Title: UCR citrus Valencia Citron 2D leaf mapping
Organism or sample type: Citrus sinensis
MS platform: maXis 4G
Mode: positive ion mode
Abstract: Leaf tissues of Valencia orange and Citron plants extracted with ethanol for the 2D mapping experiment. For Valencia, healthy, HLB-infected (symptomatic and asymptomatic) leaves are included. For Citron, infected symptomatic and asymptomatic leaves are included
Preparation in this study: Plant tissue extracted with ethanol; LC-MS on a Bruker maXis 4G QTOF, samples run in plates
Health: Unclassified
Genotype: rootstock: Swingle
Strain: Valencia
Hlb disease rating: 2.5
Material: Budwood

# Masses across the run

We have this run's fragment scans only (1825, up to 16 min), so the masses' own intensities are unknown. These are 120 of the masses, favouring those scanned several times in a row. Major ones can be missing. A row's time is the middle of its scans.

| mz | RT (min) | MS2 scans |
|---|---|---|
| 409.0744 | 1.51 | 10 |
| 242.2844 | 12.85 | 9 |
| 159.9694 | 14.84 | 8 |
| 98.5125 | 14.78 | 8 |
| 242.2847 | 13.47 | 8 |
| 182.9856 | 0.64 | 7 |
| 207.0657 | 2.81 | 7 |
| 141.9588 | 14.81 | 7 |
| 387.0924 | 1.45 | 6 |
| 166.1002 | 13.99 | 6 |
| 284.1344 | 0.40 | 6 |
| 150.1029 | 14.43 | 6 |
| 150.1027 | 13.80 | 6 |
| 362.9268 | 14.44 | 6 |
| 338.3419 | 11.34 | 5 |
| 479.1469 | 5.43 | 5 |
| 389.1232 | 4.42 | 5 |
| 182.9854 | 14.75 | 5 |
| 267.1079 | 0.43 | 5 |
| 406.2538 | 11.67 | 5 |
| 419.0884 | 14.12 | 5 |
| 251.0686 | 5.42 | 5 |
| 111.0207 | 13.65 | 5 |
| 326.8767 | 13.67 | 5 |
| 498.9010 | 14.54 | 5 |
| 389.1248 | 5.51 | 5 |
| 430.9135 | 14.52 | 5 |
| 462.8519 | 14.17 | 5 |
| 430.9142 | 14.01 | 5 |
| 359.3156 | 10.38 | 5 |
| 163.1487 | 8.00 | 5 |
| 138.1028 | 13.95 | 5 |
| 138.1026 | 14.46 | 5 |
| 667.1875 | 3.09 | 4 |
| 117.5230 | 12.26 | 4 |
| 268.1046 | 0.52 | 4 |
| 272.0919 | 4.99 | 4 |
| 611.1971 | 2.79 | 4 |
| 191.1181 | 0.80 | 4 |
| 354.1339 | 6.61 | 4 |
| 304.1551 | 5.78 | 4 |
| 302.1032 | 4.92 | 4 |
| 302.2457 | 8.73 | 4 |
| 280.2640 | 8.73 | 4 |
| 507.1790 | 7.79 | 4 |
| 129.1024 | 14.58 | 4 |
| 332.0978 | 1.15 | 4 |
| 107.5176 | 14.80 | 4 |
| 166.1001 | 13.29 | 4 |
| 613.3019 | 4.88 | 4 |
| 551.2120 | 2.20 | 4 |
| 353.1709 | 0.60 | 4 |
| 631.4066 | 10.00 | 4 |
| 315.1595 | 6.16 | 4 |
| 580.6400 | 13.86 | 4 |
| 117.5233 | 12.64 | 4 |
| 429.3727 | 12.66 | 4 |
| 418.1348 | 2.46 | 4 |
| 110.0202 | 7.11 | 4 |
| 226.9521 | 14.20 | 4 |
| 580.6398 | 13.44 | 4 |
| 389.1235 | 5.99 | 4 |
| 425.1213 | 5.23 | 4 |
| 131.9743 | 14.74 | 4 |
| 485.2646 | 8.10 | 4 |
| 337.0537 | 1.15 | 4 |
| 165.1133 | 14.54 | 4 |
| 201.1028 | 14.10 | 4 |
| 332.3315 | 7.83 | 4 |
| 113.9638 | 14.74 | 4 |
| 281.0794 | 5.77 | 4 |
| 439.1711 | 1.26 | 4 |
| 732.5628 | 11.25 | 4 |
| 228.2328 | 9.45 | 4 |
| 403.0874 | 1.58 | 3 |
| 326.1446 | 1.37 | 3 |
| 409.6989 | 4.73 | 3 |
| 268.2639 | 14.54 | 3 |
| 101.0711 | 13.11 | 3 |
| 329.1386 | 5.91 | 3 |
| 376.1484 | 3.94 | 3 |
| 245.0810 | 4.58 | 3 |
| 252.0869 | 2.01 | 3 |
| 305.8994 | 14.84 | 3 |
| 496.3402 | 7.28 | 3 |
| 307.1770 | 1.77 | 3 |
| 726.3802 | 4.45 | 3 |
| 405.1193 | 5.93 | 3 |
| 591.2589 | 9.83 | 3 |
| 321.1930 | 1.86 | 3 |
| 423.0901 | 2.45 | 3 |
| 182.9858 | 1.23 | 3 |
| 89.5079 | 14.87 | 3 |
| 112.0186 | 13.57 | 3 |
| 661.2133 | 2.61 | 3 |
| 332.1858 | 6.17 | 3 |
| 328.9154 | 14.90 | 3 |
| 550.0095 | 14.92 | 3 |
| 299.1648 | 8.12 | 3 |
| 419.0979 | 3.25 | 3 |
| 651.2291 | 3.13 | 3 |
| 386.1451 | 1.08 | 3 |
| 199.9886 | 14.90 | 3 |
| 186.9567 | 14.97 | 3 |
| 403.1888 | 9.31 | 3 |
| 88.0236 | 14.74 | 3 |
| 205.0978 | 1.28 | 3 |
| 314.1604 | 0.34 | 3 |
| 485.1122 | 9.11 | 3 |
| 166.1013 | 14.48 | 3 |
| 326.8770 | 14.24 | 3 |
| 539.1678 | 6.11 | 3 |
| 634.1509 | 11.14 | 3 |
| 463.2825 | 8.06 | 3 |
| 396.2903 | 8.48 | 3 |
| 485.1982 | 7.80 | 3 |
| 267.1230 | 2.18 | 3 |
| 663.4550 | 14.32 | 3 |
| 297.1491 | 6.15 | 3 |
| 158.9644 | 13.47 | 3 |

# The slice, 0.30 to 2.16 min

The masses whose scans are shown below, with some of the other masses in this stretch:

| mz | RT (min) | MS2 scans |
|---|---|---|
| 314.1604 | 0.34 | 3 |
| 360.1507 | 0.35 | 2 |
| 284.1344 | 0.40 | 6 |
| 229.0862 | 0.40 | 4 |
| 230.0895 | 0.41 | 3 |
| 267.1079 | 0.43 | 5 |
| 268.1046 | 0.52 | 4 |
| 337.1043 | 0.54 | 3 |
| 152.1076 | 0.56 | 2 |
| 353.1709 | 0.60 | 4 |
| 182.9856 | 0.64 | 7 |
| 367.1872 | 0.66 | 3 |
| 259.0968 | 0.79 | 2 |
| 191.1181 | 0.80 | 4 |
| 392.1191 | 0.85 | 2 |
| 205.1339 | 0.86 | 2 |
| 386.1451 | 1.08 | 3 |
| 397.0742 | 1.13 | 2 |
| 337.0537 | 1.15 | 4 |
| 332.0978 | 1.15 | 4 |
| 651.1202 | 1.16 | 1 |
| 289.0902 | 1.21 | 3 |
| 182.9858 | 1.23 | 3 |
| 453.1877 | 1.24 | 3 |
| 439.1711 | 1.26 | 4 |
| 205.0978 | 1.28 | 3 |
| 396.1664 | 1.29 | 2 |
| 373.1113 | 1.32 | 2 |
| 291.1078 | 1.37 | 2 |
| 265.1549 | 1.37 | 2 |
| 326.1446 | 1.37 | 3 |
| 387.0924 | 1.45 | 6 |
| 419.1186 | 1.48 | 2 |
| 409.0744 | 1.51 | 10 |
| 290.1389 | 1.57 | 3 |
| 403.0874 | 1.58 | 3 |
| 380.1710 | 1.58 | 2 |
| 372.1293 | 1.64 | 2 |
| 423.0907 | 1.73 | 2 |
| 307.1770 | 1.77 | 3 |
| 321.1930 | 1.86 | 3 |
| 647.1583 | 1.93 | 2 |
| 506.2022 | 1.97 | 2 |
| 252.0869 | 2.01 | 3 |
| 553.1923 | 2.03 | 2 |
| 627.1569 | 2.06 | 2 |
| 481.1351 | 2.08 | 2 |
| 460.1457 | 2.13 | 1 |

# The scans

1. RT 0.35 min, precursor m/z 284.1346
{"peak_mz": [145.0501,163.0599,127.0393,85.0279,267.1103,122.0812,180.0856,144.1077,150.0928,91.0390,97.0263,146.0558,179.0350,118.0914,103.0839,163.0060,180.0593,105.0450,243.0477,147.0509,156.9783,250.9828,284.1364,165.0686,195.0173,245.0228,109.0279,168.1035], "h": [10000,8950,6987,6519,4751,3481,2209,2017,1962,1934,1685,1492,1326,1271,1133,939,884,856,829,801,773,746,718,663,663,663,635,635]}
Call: Ion formula probably C10H22NO8+. Estimated probability 0.87.
Peak formulas, by exact mass:
- 85.0279 = C4H5O2+
- 91.0390 = C3H7O3+
- 109.0279 = C6H5O2+
- 127.0393 = C6H7O3+
- 145.0501 = C6H9O4+
- 163.0599 = C6H11O5+
- 284.1364 = C10H22NO8+ (precursor)

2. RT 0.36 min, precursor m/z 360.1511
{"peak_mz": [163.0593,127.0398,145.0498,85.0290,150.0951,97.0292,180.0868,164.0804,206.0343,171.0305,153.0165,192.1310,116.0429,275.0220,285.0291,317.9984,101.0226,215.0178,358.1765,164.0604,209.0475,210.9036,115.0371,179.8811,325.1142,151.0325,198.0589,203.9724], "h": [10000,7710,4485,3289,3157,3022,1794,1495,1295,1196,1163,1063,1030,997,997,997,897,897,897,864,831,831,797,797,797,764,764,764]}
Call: Composition C12H26NO11+; not identified further.

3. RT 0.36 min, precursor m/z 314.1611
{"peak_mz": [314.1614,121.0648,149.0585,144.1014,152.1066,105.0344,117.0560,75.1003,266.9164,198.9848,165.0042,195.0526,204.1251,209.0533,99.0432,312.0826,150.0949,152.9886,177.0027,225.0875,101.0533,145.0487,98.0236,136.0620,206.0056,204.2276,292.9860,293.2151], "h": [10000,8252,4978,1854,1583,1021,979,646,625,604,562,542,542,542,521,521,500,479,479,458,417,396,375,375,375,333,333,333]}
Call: Likely formula C15H23NO6 ([M+H]+, ion C15H24NO6+). A better scan would help confirm this. Estimated probability 0.87.
Candidates for C15H23NO6 [M+H]+, with the chance of each:
- 15% CNCCc1ccc(OC2OC(CO)C(O)C(O)C2O)cc1 (in silico)
- 85% something else
Peak formulas, by exact mass:
- 98.0236 = C4H4NO2+
- 105.0344 = C7H5O+
- 121.0648 = C8H9O+
- 144.1014 = C7H14NO2+
- 152.1066 = C9H14NO+
- 314.1614 = C15H24NO6+ (precursor)

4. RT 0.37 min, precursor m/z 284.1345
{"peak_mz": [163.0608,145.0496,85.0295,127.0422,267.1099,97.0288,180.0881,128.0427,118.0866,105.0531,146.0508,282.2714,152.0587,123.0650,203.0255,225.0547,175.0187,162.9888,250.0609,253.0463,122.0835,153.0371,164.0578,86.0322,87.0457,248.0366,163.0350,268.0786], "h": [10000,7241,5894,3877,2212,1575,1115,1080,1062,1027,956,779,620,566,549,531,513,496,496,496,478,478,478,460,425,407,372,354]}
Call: Ion formula probably C10H22NO8+. This ion alone may not settle the call. Estimated probability 0.84.
Peak formulas, by exact mass:
- 85.0295 = C4H5O2+
- 97.0288 = C5H5O2+
- 123.0650 = C4H11O4+
- 145.0496 = C6H9O4+
- 163.0608 = C6H11O5+

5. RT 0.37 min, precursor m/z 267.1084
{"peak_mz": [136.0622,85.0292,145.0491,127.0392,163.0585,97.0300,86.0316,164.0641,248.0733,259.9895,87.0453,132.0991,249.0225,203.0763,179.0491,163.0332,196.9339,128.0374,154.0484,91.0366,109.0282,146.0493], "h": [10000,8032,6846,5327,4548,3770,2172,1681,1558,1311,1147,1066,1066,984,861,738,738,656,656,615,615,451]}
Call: Composition C10H19O8+; not identified further. A better scan would help confirm this.

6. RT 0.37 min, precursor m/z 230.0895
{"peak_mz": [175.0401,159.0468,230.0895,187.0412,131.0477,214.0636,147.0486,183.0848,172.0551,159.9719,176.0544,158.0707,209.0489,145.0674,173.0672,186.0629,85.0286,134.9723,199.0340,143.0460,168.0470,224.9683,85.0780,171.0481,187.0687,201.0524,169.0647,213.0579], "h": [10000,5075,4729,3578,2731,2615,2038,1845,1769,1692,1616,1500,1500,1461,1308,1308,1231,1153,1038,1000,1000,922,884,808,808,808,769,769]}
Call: Composition C14H13O3+; not identified further. The selected precursor is its M+1 isotope peak.

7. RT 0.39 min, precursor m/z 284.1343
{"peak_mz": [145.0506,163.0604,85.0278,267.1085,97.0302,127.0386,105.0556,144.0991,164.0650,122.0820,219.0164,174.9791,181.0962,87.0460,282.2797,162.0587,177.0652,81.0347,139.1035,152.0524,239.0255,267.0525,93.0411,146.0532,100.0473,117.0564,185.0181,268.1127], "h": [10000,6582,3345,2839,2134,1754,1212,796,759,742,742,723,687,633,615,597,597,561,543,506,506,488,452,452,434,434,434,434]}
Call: Ion formula probably C10H22NO8+. This ion alone may not settle the call. Estimated probability 0.87.
Peak formulas, by exact mass:
- 85.0278 = C4H5O2+
- 105.0556 = C4H9O3+
- 127.0386 = C6H7O3+
- 145.0506 = C6H9O4+
- 163.0604 = C6H11O5+
- 267.1085 = C10H19O8+ (loss of NH3)

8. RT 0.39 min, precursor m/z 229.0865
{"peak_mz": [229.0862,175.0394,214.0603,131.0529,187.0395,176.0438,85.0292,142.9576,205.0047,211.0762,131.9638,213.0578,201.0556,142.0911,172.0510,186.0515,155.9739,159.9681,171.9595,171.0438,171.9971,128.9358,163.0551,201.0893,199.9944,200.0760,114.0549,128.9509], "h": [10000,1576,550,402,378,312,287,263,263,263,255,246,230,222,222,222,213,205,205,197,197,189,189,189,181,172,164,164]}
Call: Composition C14H13O3+; not identified further.

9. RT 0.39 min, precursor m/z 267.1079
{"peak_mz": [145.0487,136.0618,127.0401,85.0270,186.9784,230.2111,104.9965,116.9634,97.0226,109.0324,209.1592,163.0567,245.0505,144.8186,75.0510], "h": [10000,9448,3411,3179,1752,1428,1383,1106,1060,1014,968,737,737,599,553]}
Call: Composition C10H19O8+; not identified further. A better scan would help confirm this.

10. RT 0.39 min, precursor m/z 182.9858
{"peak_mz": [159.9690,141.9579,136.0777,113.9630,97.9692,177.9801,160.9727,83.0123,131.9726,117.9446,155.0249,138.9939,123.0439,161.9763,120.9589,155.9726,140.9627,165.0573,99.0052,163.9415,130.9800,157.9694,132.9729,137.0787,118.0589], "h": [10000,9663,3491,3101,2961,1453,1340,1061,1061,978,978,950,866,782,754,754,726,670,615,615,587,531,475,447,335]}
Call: Reads as inorganic or metal-containing ion. Estimated probability 0.80.

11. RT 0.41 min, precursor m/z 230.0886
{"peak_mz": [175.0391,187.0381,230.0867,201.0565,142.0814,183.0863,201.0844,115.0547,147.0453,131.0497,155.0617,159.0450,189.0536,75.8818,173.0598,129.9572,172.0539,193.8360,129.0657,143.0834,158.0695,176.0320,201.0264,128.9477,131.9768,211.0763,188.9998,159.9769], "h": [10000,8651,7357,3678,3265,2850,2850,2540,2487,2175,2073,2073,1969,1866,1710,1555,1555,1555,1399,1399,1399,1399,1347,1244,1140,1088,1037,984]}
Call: Low-mass fragments fit 129.0657 C5H9N2O2+. No confident formula. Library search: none.

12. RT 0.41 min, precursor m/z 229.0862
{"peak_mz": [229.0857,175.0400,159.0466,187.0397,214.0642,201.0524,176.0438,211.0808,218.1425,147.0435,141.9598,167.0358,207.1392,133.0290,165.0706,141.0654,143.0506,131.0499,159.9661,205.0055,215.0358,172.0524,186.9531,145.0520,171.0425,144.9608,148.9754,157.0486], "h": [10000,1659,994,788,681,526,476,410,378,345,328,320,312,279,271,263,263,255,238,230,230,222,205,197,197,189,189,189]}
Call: Composition C14H13O3+; not identified further.

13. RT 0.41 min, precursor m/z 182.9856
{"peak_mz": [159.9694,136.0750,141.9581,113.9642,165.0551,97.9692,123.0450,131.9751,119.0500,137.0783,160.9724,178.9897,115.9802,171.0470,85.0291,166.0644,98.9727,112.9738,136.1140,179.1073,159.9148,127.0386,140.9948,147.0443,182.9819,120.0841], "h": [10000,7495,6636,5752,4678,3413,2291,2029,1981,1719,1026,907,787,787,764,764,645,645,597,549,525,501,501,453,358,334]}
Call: Reads as inorganic or metal-containing ion. Estimated probability 0.80.

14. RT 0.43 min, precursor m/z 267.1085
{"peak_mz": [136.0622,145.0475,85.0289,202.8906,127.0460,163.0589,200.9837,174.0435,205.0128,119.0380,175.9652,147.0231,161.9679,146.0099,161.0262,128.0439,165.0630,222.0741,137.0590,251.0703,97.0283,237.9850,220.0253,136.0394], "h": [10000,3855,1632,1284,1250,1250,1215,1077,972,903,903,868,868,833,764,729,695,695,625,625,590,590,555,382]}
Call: Composition C10H19O8+; not identified further. A better scan would help confirm this. Much of the strong signal is not assigned to this ion.

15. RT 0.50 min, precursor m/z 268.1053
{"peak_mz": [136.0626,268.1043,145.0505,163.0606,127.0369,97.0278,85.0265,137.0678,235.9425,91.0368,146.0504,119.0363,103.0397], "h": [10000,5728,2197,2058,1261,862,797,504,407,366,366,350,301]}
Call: Tentatively Adenosine, Nc1ncnc2c1ncn2C1OC(CO)C(O)C1O (C10H13N5O4, [M+H]+). Estimated probability 0.51.
Candidates for C10H13N5O4 [M+H]+, with the chance of each:
- 51% Adenosine, Nc1ncnc2c1ncn2C1OC(CO)C(O)C1O
- 49% something else
Peak formulas, by exact mass:
- 97.0278 = C5H5O2+
- 127.0369 = C4H5N3O2+•
- 136.0626 = C5H6N5+
- 268.1043 = C10H14N5O4+ (precursor)

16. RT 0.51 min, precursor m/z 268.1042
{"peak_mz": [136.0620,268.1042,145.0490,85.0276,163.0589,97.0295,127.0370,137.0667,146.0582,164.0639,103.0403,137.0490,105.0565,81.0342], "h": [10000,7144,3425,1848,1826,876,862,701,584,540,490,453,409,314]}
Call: Tentatively Adenosine, Nc1ncnc2c1ncn2C1OC(CO)C(O)C1O (C10H13N5O4, [M+H]+). Estimated probability 0.51.
Candidates for C10H13N5O4 [M+H]+, with the chance of each:
- 51% Adenosine, Nc1ncnc2c1ncn2C1OC(CO)C(O)C1O
- 49% something else
Peak formulas, by exact mass:
- 97.0295 = C5H5O2+
- 136.0620 = C5H6N5+
- 145.0490 = C6H9O4+
- 268.1042 = C10H14N5O4+ (precursor)

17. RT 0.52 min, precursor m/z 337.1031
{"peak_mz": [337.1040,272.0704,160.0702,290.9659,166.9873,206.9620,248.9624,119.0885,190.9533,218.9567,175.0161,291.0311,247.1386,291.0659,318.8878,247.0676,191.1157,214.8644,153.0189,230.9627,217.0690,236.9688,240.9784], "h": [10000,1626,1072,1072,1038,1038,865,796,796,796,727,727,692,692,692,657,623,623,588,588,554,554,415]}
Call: Ion formula probably C16H21N2O2S2+. A better scan would help confirm this.

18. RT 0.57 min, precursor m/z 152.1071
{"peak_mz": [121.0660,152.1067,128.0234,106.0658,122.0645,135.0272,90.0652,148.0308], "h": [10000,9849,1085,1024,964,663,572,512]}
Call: [M+H]+ of C9H13NO, probably N-Methyltyramine, CNCCc1ccc(O)cc1. A better scan would help confirm this. Estimated probability 0.74.
Candidates for C9H13NO [M+H]+, with the chance of each:
- 74% N-Methyltyramine, CNCCc1ccc(O)cc1
- 26% something else
Peak formulas, by exact mass:
- 106.0658 = C7H8N+ (loss of C2H6O)
- 121.0660 = C8H9O+ (loss of CH5N)
- 152.1067 = C9H14NO+ (precursor)

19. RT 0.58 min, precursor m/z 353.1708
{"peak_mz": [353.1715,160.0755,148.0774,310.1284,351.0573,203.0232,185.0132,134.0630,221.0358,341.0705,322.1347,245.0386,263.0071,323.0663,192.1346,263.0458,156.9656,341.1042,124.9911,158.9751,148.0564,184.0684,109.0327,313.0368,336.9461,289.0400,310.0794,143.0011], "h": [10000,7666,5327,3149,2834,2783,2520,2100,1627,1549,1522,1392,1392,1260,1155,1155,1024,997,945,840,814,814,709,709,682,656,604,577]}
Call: Composition C17H25N2O6+; not identified further. A better scan would help confirm this. Much of the strong signal is not assigned to this ion.

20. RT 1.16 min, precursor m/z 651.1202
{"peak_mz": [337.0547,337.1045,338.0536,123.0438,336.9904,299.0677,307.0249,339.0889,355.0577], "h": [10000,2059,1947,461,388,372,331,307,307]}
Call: Ion formula probably C26H28NaO18+. A better scan would help confirm this. Estimated probability 0.64.
Peak formulas, by exact mass:
- 123.0438 = C7H7O2+
- 337.0547 = C13H14NaO9+
- 337.1045 = C18H18NaO5+

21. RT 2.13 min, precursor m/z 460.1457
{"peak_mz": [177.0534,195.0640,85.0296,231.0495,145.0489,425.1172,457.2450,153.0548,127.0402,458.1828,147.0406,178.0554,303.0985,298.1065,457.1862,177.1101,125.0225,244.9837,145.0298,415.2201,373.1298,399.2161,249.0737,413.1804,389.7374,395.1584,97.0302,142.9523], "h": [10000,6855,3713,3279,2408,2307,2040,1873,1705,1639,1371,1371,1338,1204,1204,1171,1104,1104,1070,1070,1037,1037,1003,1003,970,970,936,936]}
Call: Low-mass fragments fit 153.0548 C8H9O3+. No confident formula. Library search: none.

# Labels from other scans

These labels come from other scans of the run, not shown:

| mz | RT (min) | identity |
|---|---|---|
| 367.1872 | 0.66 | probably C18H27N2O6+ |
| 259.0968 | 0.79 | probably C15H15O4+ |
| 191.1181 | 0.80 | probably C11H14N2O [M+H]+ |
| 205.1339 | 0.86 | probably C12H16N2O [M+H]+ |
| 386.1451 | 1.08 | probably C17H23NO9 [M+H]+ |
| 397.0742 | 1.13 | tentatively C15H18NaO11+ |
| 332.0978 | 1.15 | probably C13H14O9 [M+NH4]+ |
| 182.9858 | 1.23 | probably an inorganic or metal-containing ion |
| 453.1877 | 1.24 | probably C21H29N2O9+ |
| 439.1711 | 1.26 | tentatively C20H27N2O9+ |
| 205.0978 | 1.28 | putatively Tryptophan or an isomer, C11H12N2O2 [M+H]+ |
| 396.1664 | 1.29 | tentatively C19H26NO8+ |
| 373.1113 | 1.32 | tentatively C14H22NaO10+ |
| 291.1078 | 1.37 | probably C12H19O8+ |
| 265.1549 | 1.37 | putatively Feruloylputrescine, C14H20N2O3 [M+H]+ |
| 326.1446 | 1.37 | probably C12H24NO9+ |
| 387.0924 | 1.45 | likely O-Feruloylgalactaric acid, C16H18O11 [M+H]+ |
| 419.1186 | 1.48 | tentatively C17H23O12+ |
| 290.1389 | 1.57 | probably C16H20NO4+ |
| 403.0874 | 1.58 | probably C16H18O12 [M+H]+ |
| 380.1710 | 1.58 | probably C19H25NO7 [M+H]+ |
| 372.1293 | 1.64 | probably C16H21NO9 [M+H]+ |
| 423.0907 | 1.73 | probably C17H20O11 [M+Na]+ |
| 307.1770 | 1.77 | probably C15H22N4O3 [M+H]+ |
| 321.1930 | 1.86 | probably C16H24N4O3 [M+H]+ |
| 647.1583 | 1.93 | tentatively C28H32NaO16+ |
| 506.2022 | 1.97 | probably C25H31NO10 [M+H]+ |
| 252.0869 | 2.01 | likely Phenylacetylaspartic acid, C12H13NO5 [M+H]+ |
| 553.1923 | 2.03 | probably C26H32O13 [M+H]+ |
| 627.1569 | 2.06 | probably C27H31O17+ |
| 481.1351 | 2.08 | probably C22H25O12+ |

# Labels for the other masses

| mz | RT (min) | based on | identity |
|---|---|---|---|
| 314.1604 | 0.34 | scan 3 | probably C15H23NO6 [M+H]+ |
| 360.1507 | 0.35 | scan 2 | probably C12H26NO11+ |
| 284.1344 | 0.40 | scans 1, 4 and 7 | tentatively C10H22NO8+ |
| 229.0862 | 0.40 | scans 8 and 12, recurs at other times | probably C14H13O3+ (perhaps background, or a peak's tail) |
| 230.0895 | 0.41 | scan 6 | perhaps an isotope peak of C14H13O3+ |
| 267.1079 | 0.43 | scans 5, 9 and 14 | probably C10H19O8+ |
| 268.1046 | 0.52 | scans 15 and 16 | tentatively Adenosine, C10H13N5O4 [M+H]+ |
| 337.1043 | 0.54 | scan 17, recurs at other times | tentatively C16H21N2O2S2+ (perhaps background, or a peak's tail) |
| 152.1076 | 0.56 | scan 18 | likely N-Methyltyramine, C9H13NO [M+H]+ |
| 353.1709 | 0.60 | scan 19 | probably C17H25N2O6+ (the spectrum may be mixed) |
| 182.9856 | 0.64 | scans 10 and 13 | probably an inorganic or metal-containing ion |
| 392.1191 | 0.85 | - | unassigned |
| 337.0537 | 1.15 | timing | probably [M+Na]+ of the molecule that gives 332.0978 (C13H14O9) |
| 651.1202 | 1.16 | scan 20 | tentatively C26H28NaO18+ |
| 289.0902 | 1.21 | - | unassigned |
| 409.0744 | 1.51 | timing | probably [M+Na]+ of the molecule that gives 387.0924 (likely O-Feruloylgalactaric acid) |
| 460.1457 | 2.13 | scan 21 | unassigned |

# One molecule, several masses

- At 1.15 min, 2 masses probably come from one molecule, C13H14O9: 332.0978 [M+NH4]+ and 337.0537 [M+Na]+.
- At 1.45 min, 2 masses probably come from one molecule, likely O-Feruloylgalactaric acid (C16H18O11): 387.0924 [M+H]+ and 409.0744 [M+Na]+.